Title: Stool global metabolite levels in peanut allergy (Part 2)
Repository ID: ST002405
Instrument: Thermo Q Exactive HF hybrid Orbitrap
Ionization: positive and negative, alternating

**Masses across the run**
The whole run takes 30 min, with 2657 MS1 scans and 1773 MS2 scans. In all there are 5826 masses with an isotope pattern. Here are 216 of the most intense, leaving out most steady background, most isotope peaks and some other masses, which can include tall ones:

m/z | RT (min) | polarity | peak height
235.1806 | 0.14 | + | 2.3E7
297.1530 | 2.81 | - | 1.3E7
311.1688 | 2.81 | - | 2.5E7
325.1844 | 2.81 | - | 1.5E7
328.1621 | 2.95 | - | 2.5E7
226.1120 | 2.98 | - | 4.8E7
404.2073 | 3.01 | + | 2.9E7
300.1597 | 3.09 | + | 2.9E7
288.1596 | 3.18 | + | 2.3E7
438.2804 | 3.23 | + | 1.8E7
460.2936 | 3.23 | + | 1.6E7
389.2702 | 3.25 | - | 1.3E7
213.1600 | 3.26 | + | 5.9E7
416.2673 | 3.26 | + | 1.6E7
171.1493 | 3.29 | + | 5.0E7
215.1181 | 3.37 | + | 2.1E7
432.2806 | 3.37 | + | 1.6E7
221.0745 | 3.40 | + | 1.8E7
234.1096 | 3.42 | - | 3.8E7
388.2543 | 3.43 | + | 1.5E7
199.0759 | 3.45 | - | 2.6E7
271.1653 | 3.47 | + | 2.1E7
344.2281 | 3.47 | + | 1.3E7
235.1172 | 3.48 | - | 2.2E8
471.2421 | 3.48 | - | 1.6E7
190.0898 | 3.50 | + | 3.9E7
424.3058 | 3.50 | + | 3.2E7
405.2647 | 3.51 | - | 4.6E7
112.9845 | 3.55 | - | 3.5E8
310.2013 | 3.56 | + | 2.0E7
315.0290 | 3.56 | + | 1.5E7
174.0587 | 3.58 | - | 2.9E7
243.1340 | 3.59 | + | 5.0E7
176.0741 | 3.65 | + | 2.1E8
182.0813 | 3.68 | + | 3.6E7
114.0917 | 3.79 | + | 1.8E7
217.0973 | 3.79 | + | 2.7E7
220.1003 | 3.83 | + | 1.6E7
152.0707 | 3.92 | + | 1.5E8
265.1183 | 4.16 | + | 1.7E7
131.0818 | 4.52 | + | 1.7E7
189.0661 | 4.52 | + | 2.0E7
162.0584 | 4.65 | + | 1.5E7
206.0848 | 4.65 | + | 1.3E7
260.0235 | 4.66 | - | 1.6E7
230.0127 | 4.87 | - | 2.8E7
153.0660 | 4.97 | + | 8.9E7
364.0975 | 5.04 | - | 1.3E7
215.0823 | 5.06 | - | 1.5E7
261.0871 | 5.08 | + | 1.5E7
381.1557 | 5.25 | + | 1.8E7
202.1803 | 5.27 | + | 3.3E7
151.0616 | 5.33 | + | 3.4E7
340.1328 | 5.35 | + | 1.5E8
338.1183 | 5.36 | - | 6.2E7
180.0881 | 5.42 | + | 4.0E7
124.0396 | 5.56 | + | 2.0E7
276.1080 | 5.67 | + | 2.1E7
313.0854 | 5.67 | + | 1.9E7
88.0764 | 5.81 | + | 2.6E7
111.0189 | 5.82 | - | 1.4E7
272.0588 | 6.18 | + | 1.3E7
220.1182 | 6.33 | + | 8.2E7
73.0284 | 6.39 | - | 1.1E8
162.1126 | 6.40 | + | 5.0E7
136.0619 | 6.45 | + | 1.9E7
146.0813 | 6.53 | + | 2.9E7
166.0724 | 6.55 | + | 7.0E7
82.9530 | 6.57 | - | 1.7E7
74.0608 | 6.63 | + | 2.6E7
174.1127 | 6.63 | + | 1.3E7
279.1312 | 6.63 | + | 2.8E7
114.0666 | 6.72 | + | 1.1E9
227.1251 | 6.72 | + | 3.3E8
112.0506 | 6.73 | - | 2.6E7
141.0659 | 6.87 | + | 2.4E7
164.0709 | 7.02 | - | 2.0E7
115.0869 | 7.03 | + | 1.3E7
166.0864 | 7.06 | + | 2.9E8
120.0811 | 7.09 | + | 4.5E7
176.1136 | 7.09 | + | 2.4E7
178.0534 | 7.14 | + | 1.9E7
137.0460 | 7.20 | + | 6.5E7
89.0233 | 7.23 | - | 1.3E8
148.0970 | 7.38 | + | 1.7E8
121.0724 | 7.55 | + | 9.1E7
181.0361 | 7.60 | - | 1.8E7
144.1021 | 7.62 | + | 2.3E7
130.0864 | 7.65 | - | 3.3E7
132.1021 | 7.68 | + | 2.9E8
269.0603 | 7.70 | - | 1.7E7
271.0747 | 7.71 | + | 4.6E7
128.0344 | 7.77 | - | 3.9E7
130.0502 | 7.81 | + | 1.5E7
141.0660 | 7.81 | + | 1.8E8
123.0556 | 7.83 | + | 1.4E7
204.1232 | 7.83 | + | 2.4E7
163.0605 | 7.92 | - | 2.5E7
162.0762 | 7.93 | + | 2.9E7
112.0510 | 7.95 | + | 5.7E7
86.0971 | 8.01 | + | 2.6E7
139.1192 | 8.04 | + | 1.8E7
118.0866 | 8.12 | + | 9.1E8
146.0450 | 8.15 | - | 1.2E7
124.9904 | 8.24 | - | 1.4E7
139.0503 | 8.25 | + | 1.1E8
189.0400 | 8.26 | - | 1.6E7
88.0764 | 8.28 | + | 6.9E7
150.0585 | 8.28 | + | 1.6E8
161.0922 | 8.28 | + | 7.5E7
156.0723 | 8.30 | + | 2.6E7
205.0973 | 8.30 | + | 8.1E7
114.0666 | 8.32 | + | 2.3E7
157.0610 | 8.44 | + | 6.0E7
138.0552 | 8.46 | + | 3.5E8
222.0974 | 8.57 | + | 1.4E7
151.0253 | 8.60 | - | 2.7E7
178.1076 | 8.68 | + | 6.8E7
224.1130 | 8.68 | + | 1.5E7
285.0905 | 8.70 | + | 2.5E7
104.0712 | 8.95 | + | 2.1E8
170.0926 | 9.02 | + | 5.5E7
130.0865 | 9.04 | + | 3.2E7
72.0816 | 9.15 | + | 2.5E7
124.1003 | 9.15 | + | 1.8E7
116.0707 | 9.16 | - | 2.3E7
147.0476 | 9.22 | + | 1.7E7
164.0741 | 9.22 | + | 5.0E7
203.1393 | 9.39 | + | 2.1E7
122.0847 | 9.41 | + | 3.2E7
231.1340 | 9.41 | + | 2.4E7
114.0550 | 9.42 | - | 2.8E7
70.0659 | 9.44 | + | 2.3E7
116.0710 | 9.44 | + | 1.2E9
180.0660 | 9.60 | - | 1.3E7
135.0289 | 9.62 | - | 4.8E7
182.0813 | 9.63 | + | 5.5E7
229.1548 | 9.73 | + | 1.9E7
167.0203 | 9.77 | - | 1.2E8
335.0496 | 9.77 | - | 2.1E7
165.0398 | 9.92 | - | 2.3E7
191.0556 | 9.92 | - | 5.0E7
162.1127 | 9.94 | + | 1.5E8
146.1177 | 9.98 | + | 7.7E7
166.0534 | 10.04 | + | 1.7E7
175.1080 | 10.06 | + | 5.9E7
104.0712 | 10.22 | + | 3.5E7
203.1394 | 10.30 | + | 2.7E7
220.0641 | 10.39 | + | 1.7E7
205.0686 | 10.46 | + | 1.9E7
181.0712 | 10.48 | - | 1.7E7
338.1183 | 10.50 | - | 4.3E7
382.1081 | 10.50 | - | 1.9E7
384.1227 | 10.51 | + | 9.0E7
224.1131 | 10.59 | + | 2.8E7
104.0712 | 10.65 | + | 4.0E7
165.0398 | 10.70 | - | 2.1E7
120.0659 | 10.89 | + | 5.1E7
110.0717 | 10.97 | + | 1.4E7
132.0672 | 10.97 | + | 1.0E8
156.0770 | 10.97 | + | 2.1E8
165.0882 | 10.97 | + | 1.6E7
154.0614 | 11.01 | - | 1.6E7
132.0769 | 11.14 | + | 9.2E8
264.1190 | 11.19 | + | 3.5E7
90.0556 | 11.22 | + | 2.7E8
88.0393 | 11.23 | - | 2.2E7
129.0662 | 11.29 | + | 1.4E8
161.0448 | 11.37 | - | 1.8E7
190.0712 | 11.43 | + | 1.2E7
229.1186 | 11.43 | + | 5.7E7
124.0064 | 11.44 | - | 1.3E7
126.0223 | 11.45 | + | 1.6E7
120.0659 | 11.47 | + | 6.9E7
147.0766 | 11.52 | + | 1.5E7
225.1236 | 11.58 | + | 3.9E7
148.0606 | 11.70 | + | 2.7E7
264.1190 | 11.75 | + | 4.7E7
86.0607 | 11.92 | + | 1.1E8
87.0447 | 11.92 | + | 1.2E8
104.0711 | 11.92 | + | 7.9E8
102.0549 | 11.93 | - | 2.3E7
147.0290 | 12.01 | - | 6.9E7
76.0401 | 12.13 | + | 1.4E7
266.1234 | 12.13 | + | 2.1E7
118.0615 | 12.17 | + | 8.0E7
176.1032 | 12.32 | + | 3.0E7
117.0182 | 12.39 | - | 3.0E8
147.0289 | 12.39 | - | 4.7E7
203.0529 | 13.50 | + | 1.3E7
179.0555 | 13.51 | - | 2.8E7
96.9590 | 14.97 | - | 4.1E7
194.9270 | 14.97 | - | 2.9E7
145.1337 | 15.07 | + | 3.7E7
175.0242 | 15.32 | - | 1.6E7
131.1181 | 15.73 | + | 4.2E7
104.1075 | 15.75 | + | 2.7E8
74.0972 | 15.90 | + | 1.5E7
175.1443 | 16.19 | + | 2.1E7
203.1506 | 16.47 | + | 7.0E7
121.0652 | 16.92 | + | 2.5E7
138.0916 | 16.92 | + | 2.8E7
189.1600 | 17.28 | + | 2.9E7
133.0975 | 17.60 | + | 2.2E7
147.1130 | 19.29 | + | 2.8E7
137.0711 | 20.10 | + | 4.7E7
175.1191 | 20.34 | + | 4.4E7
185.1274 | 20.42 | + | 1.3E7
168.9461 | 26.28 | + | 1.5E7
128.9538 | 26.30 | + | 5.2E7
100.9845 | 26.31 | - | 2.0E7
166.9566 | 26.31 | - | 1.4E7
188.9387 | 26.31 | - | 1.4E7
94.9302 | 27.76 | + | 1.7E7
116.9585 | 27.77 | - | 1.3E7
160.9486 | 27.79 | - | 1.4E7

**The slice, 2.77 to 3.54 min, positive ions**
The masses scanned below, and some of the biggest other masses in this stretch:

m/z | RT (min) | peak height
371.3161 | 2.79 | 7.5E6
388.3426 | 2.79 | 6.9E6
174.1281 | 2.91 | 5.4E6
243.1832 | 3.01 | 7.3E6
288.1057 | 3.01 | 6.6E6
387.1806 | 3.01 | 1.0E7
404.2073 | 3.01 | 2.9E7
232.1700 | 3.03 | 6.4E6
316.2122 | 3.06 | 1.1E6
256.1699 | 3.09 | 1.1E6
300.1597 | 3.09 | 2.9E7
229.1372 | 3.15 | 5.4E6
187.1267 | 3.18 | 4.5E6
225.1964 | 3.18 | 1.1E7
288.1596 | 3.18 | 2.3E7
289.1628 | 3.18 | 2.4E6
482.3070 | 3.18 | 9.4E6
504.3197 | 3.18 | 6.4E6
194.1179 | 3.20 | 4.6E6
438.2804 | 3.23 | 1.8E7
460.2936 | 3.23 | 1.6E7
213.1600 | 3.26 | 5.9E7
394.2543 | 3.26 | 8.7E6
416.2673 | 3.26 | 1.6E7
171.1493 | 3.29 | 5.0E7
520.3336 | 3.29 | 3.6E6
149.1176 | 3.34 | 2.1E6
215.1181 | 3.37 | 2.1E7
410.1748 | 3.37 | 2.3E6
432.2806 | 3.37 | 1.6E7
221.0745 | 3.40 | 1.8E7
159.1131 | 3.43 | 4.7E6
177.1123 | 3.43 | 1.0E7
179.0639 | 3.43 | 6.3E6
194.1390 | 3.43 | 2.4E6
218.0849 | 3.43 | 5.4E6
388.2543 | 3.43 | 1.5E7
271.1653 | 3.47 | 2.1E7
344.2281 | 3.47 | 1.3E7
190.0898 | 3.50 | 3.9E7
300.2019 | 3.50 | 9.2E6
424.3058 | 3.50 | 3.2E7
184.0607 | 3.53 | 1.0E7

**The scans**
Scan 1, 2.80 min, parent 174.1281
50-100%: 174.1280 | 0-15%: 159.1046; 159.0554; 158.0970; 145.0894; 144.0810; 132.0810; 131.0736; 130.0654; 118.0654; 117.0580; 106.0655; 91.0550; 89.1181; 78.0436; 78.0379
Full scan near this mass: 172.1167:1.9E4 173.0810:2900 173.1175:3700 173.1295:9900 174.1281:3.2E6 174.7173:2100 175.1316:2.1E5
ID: Putatively 2,2,4-Trimethyl-1,2-dihydroquinoline (C12H15N, [M+H]+): CC1=CC(C)(C)Nc2ccccc21.
Peak assignments: 91.0550 C7H7+; 106.0655 C7H8N+; 117.0580 C8H7N+•; 118.0654 C8H8N+; 130.0654 C9H8N+; 131.0736 C9H9N+•; 132.0810 C9H10N+; 144.0810 C10H10N+; 145.0894 C10H11N+•; 158.0970 C11H12N+; 159.1046 C11H13N+•; 174.1280 C12H16N+ precursor

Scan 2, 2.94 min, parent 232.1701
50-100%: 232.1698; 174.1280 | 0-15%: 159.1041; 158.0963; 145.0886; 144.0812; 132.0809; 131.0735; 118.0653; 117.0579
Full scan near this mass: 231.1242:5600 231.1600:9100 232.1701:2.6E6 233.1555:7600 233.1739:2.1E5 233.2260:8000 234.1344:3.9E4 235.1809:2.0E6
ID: Likely formula C15H21NO ([M+H]+, ion C15H22NO+).
Peak assignments: 118.0653 C8H8N+; 132.0809 C9H10N+; 144.0812 C10H10N+; 158.0963 C11H12N+; 174.1280 C12H16N+; 232.1698 C15H22NO+ precursor

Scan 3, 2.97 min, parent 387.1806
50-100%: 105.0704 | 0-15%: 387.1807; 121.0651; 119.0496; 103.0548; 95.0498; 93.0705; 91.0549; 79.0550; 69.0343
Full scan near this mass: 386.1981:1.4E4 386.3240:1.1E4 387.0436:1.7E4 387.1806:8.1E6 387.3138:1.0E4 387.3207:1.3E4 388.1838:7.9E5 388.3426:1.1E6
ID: Likely formula C22H26O6 ([M+H]+, ion C22H27O6+).
Structure candidates for C22H26O6 [M+H]+, most likely first: Cc1ccc(C2OC3COC(c4ccc(C)cc4)OC3C(C(O)CO)O2)cc1: 51%; Cc1ccc(C2OCC(C3OC(c4ccc(C)cc4)OC3C(O)CO)O2)cc1: 5%; Cc1ccc(C2OCC(C(O)C(O)C3COC(c4ccc(C)cc4)O3)O2)cc1: 4%; none of these: 40%
Peak assignments: 79.0550 C6H7+; 103.0548 C8H7+; 105.0704 C8H9+; 121.0651 C8H9O+; 387.1807 C22H27O6+ precursor

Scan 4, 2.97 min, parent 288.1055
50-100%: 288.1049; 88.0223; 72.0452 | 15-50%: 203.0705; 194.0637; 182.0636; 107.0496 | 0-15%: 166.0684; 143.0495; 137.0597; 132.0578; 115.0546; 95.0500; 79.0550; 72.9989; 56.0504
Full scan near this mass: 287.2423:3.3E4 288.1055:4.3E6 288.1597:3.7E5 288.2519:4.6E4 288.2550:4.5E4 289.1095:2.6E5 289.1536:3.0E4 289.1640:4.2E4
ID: Likely formula C16H17NO2S ([M+H]+, ion C16H18NO2S+). Class: Benzene and substituted derivatives.
Structure candidates for C16H17NO2S [M+H]+, most likely first: CN(C)C(=S)Oc1ccc(Cc2ccccc2O)cc1 (in silico): 20%; none of these: 80%
Peak assignments: 72.0452 C3H6NO+; 88.0223 C3H6NS+; 107.0496 C7H7O+; 115.0546 C9H7+; 137.0597 C8H9O2+; 182.0636 C9H12NOS+; 194.0637 C10H12NOS+; 288.1049 C16H18NO2S+ precursor

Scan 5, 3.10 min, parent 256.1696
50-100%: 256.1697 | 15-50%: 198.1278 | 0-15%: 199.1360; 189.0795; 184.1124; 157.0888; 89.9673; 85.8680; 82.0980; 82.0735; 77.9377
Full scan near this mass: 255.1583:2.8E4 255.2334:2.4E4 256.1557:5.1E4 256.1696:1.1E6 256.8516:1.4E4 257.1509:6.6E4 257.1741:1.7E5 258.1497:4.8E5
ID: The ion is C17H22NO+.
Peak assignments: 184.1124 C13H14N+; 198.1278 C14H16N+; 199.1360 C14H17N+•; 256.1697 C17H22NO+ precursor

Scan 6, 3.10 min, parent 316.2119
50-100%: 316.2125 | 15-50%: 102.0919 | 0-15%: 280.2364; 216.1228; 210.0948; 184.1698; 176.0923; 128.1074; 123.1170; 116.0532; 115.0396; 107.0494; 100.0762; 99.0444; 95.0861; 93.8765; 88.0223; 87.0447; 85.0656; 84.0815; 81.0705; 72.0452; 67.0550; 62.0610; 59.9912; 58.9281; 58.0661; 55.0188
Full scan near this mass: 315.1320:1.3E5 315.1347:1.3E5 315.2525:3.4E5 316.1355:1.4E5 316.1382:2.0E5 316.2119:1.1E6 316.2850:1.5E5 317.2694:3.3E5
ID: Likely formula C16H29NO5 ([M+H]+, ion C16H30NO5+).
Structure candidates for C16H29NO5 [M+H]+, most likely first: COC(=O)CCC(=O)OCCN1C(C)(C)CC(O)CC1(C)C: 37%; C=C(CC(=O)OC)OOCCN1C(C)(C)CC(O)CC1(C)C: 33%; none of these: 30%
Peak assignments: 67.0550 C5H7+; 72.0452 C3H6NO+; 81.0705 C6H9+; 84.0815 C5H10N+; 85.0656 C5H9O+; 95.0861 C7H11+; 99.0444 C5H7O2+; 100.0762 C5H10NO+; 102.0919 C5H12NO+; 115.0396 C5H7O3+; 123.1170 C9H15+; 176.0923 C7H14NO4+; 216.1228 C10H18NO4+; 316.2125 C16H30NO5+ precursor

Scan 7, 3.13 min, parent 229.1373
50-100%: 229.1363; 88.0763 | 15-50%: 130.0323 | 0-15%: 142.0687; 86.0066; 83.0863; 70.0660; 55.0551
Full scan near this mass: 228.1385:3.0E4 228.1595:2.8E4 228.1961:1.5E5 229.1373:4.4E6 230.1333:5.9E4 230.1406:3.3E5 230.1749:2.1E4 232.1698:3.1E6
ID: The ion is C11H21N2OS+. Class: Oxazinanes.
Peak assignments: 55.0551 C4H7+; 70.0660 C4H8N+; 83.0863 C6H11+; 86.0066 C3H4NS+; 88.0763 C4H10NO+; 130.0323 C5H8NOS+; 229.1363 C11H21N2OS+ precursor

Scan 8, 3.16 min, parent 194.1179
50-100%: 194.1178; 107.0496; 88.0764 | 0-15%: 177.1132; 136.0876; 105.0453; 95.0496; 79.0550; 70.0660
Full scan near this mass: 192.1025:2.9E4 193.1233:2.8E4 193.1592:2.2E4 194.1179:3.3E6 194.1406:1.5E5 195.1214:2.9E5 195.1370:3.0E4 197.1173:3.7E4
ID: Likely formula C11H15NO2 ([M+H]+, ion C11H16NO2+).
Structure candidates for C11H15NO2 [M+H]+, most likely first: 2-(morpholin-4-ylmethyl)phenol, Oc1ccccc1CN1CCOCC1: 14%; none of these: 86%
Peak assignments: 79.0550 C6H7+; 88.0764 C4H10NO+; 95.0496 C6H7O+; 107.0496 C7H7O+; 194.1178 C11H16NO2+ precursor

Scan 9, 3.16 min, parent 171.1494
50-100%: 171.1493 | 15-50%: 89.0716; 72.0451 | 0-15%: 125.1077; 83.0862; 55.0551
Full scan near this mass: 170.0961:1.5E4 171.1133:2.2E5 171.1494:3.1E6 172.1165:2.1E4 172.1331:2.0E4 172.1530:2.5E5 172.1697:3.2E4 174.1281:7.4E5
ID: Likely formula C9H18N2O ([M+H]+, ion C9H19N2O+).
Structure candidates for C9H18N2O [M+H]+, most likely first: 3-Cyclohexyl-1,1-dimethylurea, CN(C)C(=O)NC1CCCCC1: 28%; none of these: 72%
Peak assignments: 55.0551 C4H7+; 72.0451 C3H6NO+; 83.0862 C6H11+; 89.0716 C3H9N2O+; 125.1077 C7H13N2+; 171.1493 C9H19N2O+ precursor

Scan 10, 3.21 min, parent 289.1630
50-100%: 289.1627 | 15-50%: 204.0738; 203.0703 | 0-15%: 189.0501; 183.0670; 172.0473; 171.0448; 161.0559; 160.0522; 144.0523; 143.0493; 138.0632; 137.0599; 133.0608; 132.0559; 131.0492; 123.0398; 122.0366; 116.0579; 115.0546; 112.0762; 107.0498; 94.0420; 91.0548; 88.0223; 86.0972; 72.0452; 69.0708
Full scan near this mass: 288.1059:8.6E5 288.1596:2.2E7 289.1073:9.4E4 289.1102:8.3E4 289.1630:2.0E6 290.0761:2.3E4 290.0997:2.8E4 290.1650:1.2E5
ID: Best ion formula, uncertain: C17H22NO3+. What was isolated is the M+1 isotope of that ion.

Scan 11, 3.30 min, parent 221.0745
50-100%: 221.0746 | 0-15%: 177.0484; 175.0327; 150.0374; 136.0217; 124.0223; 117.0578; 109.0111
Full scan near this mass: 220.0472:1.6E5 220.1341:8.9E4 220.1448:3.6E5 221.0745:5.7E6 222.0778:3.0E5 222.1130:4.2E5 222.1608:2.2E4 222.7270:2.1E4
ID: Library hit: 2-(4-Morpholinyl)benzothiazole; C11H12N2OS; [M+H]+; c1ccc2sc(N3CCOCC3)nc2c1. Class: Organoheterocyclic compounds > Benzothiazoles.
Peak assignments: 109.0111 C6H5S+; 117.0578 C8H7N+•; 124.0223 C6H6NS+; 136.0217 C7H6NS+ from *c1nc2ccccc2s1; 150.0374 C8H8NS+; 175.0327 C9H7N2S+; 177.0484 C9H9N2S+; 221.0746 C11H13N2OS+ precursor

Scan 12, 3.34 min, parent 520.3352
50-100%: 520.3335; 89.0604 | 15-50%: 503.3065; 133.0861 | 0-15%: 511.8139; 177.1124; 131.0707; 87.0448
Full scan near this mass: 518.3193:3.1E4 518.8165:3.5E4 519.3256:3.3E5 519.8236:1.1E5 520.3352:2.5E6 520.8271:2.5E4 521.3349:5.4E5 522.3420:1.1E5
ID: [M+NH4]+ of undecaethylene glycol (C22H46O12); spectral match. OCCOCCOCCOCCOCCOCCOCCOCCOCCOCCOCCO Isomers are not excluded. Class: Organic oxygen compounds > Organooxygen compounds.
Peak assignments: 87.0448 C4H7O2+; 89.0604 C4H9O2+ from *CCOCCO; 131.0707 C6H11O3+; 133.0861 C6H13O3+ from *CCOCCOCCO; 177.1124 C8H17O4+ from *CCOCCOCCOCCO; 503.3065 C22H47O12+; 520.3335 C22H50NO12+ precursor

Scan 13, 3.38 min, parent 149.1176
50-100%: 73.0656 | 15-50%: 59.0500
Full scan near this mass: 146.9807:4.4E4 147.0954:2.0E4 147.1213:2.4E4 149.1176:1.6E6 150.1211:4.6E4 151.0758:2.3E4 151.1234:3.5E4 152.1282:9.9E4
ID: Likely formula C7H16O3 ([M+H]+, ion C7H17O3+).
Structure candidates for C7H16O3 [M+H]+, most likely first: 1-(1-methoxypropan-2-yloxy)propan-2-ol, COCC(C)OCC(C)O: 21%; 2-(2-methoxypropoxy)propan-1-ol, COC(C)COC(C)CO: 3%; none of these: 76%
Peak assignments: 59.0500 C3H7O+; 73.0656 C4H9O+

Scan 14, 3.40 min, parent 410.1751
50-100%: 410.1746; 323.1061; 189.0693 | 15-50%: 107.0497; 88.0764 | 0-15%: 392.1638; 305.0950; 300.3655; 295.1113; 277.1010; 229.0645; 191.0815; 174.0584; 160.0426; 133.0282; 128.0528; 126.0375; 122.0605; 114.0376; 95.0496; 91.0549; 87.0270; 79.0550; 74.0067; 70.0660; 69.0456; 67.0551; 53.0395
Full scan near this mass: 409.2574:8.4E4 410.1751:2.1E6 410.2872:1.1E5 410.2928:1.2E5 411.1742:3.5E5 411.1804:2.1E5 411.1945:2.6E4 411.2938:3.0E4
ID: Tentative formulas, best first: C19H28N3O5S+ 0.52. The first would be C19H27N3O5S as [M+H]+. If C19H28N3O5S+: fragment formulas: 392.1638 C19H26N3O4S+, 323.1061 C15H19N2O4S+, 305.0950 C15H17N2O3S+, 295.1113 C14H19N2O3S+, 277.1010 C14H17N2O2S+, 191.0815 C10H11N2O2+, 174.0584 C7H12NO2S+, 160.0426 C6H10NO2S+, 133.0282 C8H5O2+, 128.0528 C6H10NS+, 122.0605 C7H8NO+, 114.0376 C5H8NS+, 107.0497 C7H7O+, 95.0496 C6H7O+, 91.0549 C7H7+, 88.0764 C4H10NO+, 87.0270 C4H7S+, 70.0660 C4H8N+, 69.0456 C3H5N2+. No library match.

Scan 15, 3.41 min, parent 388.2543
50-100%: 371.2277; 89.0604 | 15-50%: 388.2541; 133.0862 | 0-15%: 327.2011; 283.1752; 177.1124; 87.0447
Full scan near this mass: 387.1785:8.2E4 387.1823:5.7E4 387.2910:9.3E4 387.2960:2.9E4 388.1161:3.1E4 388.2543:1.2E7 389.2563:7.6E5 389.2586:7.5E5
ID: Best structure, with high confidence: Octaethylene glycol, OCCOCCOCCOCCOCCOCCOCCOCCO (C16H34O9, [M+NH4]+).
Structure candidates for C16H34O9 [M+NH4]+, most likely first: Octaethylene glycol, OCCOCCOCCOCCOCCOCCOCCOCCO: 92%; none of these: 8%
Peak assignments: 89.0604 C4H9O2+ from *CCOCCO; 133.0862 C6H13O3+ from *CCOCCOCCO; 177.1124 C8H17O4+ from *CCOCCOCCOCCO; 371.2277 C16H35O9+; 388.2541 C16H38NO9+ precursor

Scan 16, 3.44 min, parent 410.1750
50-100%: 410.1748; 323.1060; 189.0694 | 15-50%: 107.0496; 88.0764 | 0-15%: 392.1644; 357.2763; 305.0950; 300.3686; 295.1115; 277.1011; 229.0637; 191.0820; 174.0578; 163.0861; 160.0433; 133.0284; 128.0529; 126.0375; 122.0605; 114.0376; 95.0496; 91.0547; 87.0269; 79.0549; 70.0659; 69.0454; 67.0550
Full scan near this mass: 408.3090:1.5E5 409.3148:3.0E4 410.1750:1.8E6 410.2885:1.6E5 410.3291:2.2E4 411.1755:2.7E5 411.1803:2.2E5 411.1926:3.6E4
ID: Tentative formulas, best first: C19H28N3O5S+ 0.53. The first would be C19H27N3O5S as [M+H]+. If C19H28N3O5S+: fragments: 392.1644 C19H26N3O4S+, 323.1060 C15H19N2O4S+, 305.0950 C15H17N2O3S+, 295.1115 C14H19N2O3S+, 277.1011 C14H17N2O2S+, 191.0820 C10H11N2O2+, 174.0578 C7H12NO2S+, 160.0433 C6H10NO2S+, 133.0284 C8H5O2+, 128.0529 C6H10NS+, 126.0375 C6H8NS+, 122.0605 C7H8NO+, 114.0376 C5H8NS+, 107.0496 C7H7O+, 95.0496 C6H7O+, 88.0764 C4H10NO+, 87.0269 C4H7S+, 70.0659 C4H8N+, 69.0454 C3H5N2+. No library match.

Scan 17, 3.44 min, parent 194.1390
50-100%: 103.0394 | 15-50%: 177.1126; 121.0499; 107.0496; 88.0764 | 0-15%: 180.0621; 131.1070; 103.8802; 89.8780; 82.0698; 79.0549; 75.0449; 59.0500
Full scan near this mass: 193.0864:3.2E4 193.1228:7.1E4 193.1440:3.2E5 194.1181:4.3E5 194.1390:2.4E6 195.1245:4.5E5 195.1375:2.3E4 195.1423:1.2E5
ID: Best ion formula, uncertain: C8H20NO4+.
Peak assignments: 75.0449 C3H7O2+; 88.0764 C4H10NO+; 103.0394 C4H7O3+; 121.0499 C4H9O4+; 131.1070 C7H15O2+; 177.1126 C8H17O4+

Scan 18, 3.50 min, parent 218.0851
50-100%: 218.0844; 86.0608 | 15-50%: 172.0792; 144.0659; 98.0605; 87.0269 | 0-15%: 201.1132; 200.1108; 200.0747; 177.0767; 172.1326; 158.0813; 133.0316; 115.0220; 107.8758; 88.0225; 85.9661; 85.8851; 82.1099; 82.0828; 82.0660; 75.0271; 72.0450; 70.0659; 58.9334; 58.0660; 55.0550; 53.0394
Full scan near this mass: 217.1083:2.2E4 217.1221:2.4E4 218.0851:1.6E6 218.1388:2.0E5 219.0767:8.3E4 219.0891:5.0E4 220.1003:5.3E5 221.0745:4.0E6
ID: Best ion formula, uncertain: C9H16NO3S+.
Peak assignments: 55.0550 C4H7+; 58.0660 C3H8N+; 70.0659 C4H8N+; 72.0450 C3H6NO+; 75.0271 C3H7S+; 86.0608 C4H8NO+; 87.0269 C4H7S+; 98.0605 C5H8NO+; 115.0220 C5H7OS+; 133.0316 C5H9O2S+; 144.0659 C6H10NO3+; 158.0813 C7H12NO3+; 172.0792 C8H14NOS+; 200.0747 C9H14NO2S+; 218.0844 C9H16NO3S+ precursor

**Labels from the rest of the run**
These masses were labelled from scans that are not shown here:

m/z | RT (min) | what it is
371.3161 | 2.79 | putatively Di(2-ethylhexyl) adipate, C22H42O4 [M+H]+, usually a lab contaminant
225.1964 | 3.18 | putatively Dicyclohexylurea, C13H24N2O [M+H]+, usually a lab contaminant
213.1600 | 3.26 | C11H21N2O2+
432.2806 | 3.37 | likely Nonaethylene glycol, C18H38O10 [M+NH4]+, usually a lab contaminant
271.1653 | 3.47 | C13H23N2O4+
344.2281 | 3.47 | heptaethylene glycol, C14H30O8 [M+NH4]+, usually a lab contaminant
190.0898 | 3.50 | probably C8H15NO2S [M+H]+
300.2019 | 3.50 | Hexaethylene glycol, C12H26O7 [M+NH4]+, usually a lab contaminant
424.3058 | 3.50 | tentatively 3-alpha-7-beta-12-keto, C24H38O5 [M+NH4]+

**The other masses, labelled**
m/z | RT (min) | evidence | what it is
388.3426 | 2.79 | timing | probably [M+NH4]+ of the molecule that gives 371.3161 (putatively Di(2-ethylhexyl) adipate), usually a lab contaminant
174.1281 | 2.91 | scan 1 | putatively 2,2,4-Trimethyl-1,2-dihydroquinoline, C12H15N [M+H]+, usually a lab contaminant
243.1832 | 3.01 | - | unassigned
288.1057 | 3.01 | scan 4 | probably C16H17NO2S [M+H]+
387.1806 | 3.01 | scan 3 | probably C22H26O6 [M+H]+
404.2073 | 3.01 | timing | probably [M+NH4]+ of the molecule that gives 387.1806 (C22H26O6)
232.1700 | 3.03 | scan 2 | probably C15H21NO [M+H]+
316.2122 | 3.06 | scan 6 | probably C16H29NO5 [M+H]+
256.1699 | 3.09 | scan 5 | C17H22NO+
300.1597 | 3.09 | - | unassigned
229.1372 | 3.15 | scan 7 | C11H21N2OS+
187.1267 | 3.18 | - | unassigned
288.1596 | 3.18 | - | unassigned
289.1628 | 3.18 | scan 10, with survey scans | probably an isotope peak of 288.1596
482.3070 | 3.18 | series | probably a PEG-type polymer or detergent, one of a series with steps of C2H4O
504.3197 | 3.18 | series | probably a PEG-type polymer or detergent, one of a series with steps of C2H4O
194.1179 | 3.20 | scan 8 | probably C11H15NO2 [M+H]+
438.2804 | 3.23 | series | probably a PEG-type polymer or detergent, one of a series with steps of C2H4O
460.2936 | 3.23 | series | probably a PEG-type polymer or detergent, one of a series with steps of C2H4O
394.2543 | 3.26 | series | probably a PEG-type polymer or detergent, one of a series with steps of C2H4O
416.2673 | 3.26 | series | probably a PEG-type polymer or detergent, one of a series with steps of C2H4O
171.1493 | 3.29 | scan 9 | probably C9H18N2O [M+H]+
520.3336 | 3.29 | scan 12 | putatively undecaethylene glycol, C22H46O12 [M+NH4]+, usually a lab contaminant
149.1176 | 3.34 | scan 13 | probably C7H16O3 [M+H]+
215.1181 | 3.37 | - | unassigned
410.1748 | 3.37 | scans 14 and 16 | unassigned
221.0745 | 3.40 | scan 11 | putatively 2-(4-Morpholinyl)benzothiazole, C11H12N2OS [M+H]+, usually a lab contaminant
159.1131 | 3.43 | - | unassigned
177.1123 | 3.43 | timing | probably an in-source fragment of the molecule that gives 388.2543 (Octaethylene glycol), usually a lab contaminant
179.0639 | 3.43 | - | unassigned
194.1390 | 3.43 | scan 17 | tentatively C8H20NO4+
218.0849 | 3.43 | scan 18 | tentatively C9H16NO3S+
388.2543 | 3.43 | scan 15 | Octaethylene glycol, C16H34O9 [M+NH4]+, usually a lab contaminant
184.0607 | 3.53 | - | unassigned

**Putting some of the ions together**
- At 2.79 min, 2 masses probably come from one molecule, putatively Di(2-ethylhexyl) adipate (C22H42O4), usually a lab contaminant: 371.3161 [M+H]+ and 388.3426 [M+NH4]+.
- At 3.01 min, 2 masses probably come from one molecule, C22H26O6: 387.1806 [M+H]+ and 404.2073 [M+NH4]+.
- At 3.43 min, 2 masses probably come from one molecule, Octaethylene glycol (C16H34O9), usually a lab contaminant: 388.2543 [M+NH4]+ and 177.1123 fragment.